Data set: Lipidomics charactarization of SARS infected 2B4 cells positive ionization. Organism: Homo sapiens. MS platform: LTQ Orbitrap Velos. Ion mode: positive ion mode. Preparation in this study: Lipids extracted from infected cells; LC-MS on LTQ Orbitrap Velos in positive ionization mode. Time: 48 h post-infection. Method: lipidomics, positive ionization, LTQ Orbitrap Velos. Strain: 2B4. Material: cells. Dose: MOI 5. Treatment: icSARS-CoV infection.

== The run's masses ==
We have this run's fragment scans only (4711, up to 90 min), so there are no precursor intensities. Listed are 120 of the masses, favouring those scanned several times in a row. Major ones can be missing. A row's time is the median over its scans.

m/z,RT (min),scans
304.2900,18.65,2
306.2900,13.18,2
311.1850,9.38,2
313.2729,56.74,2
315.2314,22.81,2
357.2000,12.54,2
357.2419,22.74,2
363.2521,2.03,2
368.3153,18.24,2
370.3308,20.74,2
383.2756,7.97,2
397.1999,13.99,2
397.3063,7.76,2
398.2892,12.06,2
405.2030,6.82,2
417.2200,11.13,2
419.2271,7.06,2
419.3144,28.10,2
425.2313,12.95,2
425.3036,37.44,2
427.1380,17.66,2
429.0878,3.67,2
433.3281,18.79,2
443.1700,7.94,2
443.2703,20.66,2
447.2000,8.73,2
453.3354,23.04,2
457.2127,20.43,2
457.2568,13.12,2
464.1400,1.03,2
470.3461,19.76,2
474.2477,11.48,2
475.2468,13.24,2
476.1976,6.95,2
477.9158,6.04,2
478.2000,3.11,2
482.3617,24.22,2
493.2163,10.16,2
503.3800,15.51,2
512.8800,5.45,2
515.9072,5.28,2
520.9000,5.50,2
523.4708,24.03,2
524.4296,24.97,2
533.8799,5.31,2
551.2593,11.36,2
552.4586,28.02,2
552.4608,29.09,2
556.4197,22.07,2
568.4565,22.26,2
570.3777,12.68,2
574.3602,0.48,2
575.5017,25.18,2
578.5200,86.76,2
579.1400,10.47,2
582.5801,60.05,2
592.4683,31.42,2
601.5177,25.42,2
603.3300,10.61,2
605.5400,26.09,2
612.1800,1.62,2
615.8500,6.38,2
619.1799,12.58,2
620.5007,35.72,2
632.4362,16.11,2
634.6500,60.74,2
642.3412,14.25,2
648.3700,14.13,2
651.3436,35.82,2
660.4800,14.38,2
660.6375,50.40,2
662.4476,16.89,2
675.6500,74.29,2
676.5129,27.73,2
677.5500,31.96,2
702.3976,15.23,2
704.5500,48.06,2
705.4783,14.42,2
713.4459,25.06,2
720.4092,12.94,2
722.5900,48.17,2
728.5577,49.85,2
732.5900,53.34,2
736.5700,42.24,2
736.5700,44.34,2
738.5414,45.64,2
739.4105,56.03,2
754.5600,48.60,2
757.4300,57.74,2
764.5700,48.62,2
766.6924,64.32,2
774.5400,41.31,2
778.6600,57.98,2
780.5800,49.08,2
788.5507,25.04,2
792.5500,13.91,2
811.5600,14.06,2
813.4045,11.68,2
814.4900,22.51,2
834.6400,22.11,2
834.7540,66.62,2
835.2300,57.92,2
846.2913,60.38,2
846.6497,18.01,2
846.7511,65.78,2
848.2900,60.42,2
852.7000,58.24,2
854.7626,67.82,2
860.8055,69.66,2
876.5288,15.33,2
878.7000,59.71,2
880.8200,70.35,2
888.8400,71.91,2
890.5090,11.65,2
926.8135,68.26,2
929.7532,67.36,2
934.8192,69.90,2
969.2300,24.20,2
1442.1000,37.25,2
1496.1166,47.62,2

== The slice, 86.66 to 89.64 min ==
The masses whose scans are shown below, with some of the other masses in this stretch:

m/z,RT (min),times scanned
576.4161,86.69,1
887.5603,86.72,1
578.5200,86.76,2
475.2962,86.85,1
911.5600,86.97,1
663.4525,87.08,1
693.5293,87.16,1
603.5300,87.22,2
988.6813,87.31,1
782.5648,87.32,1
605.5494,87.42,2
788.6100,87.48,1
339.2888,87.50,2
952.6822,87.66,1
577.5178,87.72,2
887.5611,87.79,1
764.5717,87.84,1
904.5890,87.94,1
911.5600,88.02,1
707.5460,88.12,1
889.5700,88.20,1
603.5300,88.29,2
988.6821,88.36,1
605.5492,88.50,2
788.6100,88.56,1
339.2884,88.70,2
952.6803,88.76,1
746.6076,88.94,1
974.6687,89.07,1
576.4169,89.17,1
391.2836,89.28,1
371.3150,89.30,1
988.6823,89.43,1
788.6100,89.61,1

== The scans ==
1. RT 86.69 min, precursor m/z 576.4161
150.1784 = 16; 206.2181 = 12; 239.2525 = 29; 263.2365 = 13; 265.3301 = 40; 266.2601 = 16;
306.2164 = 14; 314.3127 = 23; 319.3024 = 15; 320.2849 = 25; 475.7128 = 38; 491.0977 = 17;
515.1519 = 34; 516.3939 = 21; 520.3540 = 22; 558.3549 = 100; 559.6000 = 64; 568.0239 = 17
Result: Precursor loses C4H8 to 520.3540, C2H4O2 to 516.3939.

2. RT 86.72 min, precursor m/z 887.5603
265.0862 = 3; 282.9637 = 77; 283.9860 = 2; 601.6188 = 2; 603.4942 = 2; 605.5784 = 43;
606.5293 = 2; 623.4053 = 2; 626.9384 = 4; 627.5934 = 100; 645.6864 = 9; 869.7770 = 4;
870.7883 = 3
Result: A weak lead: PI 38:4, C47H83O13P, [M+H]+. This scan alone may not settle the call.
Annotated peaks: 627.5934: C39H79O5+

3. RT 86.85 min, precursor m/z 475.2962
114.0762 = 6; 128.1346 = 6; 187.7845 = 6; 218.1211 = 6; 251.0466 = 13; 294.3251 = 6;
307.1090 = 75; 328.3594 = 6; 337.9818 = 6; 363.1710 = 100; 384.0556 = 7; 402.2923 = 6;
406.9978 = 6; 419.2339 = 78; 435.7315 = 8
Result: Ion C28H44O4P+, likely [M+H]+ of C28H43O4P; structure open.
Possible structures for C28H43O4P [M+H]+ (probability): bis(2,4-ditert-butylphenyl) hydrogen phosphate, CC(C)(C)c1ccc(OP(=O)(O)Oc2ccc(C(C)(C)C)cc2C(C)(C)C)c(C(C)(C)C)c1 (35%); other (65%)
Annotated peaks: 251.0466: C12H12O4P+; 307.1090: C16H20O4P+ (C12H24 lost); 363.1710: C20H28O4P+ (C8H16 lost); 419.2339: C24H36O4P+ (C4H8 lost)

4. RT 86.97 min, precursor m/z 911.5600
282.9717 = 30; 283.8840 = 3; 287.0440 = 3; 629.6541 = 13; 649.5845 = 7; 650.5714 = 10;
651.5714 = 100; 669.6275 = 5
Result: A weak lead: PI 40:6, C49H83O13P, [M+H]+. This scan alone may not settle the call.
Annotated peaks: 651.5714: C44H75O3+

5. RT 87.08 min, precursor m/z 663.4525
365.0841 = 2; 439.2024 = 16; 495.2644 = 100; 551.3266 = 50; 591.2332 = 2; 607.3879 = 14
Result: Likely Tris(2,4-di-tert-butylphenyl)phosphate, CC(C)(C)c1ccc(OP(=O)(Oc2ccc(C(C)(C)C)cc2C(C)(C)C)Oc2ccc(C(C)(C)C)cc2C(C)(C)C)c(C(C)(C)C)c1 or a close isomer (C42H63O4P, [M+H]+). Likely class: Organic phosphoric acids and derivatives.
Possible structures for C42H63O4P [M+H]+ (probability): Tris(2,4-di-tert-butylphenyl)phosphate, CC(C)(C)c1ccc(OP(=O)(Oc2ccc(C(C)(C)C)cc2C(C)(C)C)Oc2ccc(C(C)(C)C)cc2C(C)(C)C)c(C(C)(C)C)c1 (43%); tris(3,5-ditert-butylphenyl) phosphate, CC(C)(C)c1cc(OP(=O)(Oc2cc(C(C)(C)C)cc(C(C)(C)C)c2)Oc2cc(C(C)(C)C)cc(C(C)(C)C)c2)cc(C(C)(C)C)c1 (4%); other (53%)
Annotated peaks: 439.2024: C26H32O4P+; 495.2644: C30H40O4P+ (C12H24 lost); 551.3266: C34H48O4P+ (C8H16 lost); 607.3879: C38H56O4P+ (C4H8 lost)

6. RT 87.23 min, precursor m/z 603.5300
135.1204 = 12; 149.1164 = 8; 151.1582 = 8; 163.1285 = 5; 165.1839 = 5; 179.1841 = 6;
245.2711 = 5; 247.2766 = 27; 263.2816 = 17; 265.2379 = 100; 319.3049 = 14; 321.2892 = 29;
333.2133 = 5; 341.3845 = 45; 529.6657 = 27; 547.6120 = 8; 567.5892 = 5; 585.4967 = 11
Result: Ion formula probably C39H71O4+. This scan alone may not settle the call. Some main peaks are unassigned, so the spectrum may be mixed.

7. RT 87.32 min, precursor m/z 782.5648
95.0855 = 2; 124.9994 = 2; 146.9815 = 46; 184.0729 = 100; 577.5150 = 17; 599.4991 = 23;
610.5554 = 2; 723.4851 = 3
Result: Ion formula probably C42H82NNaO8P+.
Annotated peaks: 146.9815: C2H5NaO4P+; 577.5150: C35H70NaO4+; 599.4991: C37H68NaO4+ (C5H14NO4P lost)

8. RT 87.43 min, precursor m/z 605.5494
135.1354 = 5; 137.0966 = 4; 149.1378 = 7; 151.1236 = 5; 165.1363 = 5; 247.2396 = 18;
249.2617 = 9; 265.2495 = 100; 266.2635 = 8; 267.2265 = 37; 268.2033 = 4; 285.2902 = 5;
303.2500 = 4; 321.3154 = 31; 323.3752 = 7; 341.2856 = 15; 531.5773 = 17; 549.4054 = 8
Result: Ion formula probably C39H73O4+. Some main peaks are unassigned, so the spectrum may be mixed.

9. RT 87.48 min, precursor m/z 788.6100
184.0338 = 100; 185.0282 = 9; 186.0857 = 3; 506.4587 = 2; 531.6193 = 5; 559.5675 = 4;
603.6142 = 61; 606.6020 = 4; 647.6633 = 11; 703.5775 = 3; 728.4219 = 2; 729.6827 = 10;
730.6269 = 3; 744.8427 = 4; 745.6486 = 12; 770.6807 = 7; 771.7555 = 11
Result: Ion formula probably C44H87NO8P+. This scan alone may not settle the call.

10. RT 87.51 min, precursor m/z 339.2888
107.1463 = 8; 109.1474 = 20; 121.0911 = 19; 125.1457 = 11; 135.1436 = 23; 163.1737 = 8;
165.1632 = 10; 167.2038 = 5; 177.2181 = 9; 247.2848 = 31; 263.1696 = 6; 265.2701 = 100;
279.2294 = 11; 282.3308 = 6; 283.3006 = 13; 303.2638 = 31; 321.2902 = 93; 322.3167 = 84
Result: Composition C21H39O3+; not identified further. This scan alone may not settle the call. Some main peaks are unassigned, so the spectrum may be mixed.

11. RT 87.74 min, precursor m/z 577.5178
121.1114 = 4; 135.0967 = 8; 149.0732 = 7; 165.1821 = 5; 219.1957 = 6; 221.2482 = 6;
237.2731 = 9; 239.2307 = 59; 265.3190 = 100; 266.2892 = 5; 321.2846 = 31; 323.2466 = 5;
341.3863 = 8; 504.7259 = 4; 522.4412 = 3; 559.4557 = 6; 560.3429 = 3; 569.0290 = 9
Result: Ion formula probably C37H69O4+. Some main peaks are unassigned, so the spectrum may be mixed.

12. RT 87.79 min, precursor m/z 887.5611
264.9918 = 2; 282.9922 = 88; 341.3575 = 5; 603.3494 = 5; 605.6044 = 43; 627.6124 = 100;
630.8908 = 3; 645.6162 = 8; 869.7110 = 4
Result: Ion formula probably C47H84O13P+. Another ion of the same compound would help confirm this.

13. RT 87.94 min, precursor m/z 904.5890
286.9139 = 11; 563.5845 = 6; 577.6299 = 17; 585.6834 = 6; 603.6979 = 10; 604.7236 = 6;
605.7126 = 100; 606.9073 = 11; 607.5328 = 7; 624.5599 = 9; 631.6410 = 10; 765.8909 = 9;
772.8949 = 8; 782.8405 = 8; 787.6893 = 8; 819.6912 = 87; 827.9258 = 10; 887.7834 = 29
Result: Ion formula probably C47H87NO13P+. Some main peaks are unassigned, so the spectrum may be mixed.

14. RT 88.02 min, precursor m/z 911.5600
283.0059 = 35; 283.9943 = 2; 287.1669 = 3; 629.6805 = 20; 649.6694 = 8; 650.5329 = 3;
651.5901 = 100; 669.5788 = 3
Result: Probably PI 38:3, C47H85O13P, as [M+Na]+. This scan alone may not settle the call.

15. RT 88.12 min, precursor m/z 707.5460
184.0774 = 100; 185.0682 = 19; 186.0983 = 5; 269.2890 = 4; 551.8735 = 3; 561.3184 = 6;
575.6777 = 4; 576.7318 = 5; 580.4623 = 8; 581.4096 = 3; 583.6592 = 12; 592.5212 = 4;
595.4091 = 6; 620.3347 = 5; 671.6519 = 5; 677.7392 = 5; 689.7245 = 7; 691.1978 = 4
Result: Ion formula probably C41H76N2O5P+.

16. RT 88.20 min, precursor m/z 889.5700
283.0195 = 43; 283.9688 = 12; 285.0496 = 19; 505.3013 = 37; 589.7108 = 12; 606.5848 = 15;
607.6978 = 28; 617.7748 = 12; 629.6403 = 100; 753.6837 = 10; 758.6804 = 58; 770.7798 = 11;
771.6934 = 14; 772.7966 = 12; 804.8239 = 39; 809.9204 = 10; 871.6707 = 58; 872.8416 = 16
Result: Ion formula probably C47H84O13P+. The selected precursor is its M+2 isotope peak.

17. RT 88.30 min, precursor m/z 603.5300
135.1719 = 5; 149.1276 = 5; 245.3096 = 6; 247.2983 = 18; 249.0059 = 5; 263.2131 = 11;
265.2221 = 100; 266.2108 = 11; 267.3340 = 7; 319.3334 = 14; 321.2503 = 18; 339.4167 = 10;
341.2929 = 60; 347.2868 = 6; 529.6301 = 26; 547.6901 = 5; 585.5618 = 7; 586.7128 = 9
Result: Composition C39H71O4+; not identified further. This scan alone may not settle the call. Some main peaks are unassigned, so the spectrum may be mixed.

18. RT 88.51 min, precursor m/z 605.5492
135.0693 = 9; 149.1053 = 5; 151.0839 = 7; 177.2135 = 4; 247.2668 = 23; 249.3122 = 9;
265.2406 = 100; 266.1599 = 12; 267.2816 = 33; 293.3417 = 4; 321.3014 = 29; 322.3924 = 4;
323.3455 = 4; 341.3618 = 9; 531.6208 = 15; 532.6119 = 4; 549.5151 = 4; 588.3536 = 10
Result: Ion formula probably C39H73O4+. This scan alone may not settle the call. Some main peaks are unassigned, so the spectrum may be mixed.

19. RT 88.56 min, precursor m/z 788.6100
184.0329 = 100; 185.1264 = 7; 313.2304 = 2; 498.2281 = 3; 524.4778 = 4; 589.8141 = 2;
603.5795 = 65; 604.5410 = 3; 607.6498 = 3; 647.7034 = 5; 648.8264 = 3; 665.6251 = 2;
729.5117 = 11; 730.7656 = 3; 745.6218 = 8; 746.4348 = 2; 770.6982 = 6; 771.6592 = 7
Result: Ion formula probably C44H87NO8P+. This scan alone may not settle the call.

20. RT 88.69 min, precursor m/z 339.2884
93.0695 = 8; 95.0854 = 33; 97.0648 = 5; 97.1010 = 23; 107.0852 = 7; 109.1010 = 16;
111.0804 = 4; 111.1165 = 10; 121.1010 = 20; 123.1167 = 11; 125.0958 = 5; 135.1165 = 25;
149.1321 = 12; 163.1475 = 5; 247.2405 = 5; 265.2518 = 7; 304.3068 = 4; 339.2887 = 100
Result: Composition C21H39O3+; not identified further.
Annotated peaks: 93.0695: C7H9+; 95.0854: C7H11+; 97.0648: C6H9O+; 97.1010: C7H13+; 107.0852: C8H11+; 109.1010: C8H13+; 111.0804: C7H11O+; 111.1165: C8H15+; 121.1010: C9H13+; 123.1167: C9H15+; 125.0958: C8H13O+; 135.1165: C10H15+; 149.1321: C11H17+ (C10H22O3 lost); 163.1475: C12H19+ (C9H20O3 lost); 265.2518: C18H33O+ (C3H6O2 lost); 339.2887: C21H39O3+ precursor

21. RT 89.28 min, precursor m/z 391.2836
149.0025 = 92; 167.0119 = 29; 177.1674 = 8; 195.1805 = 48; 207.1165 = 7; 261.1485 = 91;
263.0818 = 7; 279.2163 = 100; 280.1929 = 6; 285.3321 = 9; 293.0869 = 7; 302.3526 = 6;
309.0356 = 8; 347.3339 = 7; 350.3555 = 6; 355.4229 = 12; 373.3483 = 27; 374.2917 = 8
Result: Ion formula probably C24H39O4+. Some main peaks are unassigned, so the spectrum may be mixed.

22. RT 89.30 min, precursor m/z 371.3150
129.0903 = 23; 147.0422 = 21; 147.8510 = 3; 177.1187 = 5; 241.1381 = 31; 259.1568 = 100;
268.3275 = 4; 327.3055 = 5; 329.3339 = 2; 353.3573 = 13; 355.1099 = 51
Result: Ion formula probably C22H43O4+. Some main peaks are unassigned, so the spectrum may be mixed.

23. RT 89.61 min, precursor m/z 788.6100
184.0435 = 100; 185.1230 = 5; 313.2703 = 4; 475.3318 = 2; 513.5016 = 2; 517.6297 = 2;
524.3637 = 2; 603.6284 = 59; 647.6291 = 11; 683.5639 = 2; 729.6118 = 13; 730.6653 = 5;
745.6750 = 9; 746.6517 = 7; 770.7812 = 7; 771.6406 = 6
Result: A weak lead: PC 36:1, C44H86NO8P, [M+H]+. This scan alone may not settle the call.
Annotated peaks: 729.6118: C43H86O6P+ (CHNO2 lost)

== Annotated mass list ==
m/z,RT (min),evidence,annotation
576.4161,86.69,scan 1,not assigned
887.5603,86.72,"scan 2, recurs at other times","tentatively PI 38:4, C47H83O13P [M+H]+ (perhaps background, or a peak's tail)"
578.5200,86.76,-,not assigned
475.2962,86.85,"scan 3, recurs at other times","probably C28H43O4P [M+H]+ (perhaps background, or a peak's tail)"
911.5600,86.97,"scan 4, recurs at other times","tentatively PI 40:6, C49H83O13P [M+H]+ (perhaps background, or a peak's tail)"
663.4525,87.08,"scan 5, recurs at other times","likely Tris(2,4-di-tert-butylphenyl)phosphate or an isomer, C42H63O4P [M+H]+, usually a lab contaminant (perhaps background, or a peak's tail)"
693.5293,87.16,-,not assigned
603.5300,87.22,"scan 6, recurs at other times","tentatively C39H71O4+ (the spectrum may be mixed) (perhaps background, or a peak's tail)"
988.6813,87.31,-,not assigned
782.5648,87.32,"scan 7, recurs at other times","tentatively C42H82NNaO8P+ (perhaps background, or a peak's tail)"
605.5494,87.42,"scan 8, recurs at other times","tentatively C39H73O4+ (the spectrum may be mixed) (perhaps background, or a peak's tail)"
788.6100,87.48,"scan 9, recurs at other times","tentatively C44H87NO8P+ (perhaps background, or a peak's tail)"
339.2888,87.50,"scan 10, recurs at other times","probably C21H39O3+ (the spectrum may be mixed) (perhaps background, or a peak's tail)"
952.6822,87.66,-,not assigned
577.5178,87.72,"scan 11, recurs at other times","tentatively C37H69O4+ (the spectrum may be mixed) (perhaps background, or a peak's tail)"
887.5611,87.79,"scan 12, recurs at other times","tentatively C47H84O13P+ (perhaps background, or a peak's tail)"
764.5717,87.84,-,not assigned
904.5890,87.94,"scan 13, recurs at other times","tentatively C47H87NO13P+ (the spectrum may be mixed) (perhaps background, or a peak's tail)"
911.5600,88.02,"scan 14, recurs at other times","likely PI 38:3, C47H85O13P [M+Na]+ (perhaps background, or a peak's tail)"
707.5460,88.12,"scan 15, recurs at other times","tentatively C41H76N2O5P+ (perhaps background, or a peak's tail)"
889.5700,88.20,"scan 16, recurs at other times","perhaps an isotope peak of C47H84O13P+ (perhaps background, or a peak's tail)"
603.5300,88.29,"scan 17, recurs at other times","probably C39H71O4+ (the spectrum may be mixed) (perhaps background, or a peak's tail)"
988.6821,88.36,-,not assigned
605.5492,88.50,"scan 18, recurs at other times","tentatively C39H73O4+ (the spectrum may be mixed) (perhaps background, or a peak's tail)"
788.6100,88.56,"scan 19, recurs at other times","tentatively C44H87NO8P+ (perhaps background, or a peak's tail)"
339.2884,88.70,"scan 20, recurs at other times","C21H39O3+ (perhaps background, or a peak's tail)"
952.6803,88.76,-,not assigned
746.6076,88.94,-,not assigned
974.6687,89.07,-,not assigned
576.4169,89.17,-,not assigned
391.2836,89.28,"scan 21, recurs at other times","tentatively C24H39O4+ (the spectrum may be mixed) (perhaps background, or a peak's tail)"
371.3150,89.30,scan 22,tentatively C22H43O4+ (the spectrum may be mixed)
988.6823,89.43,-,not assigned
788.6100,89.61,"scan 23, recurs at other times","tentatively PC 36:1, C44H86NO8P [M+H]+ (perhaps background, or a peak's tail)"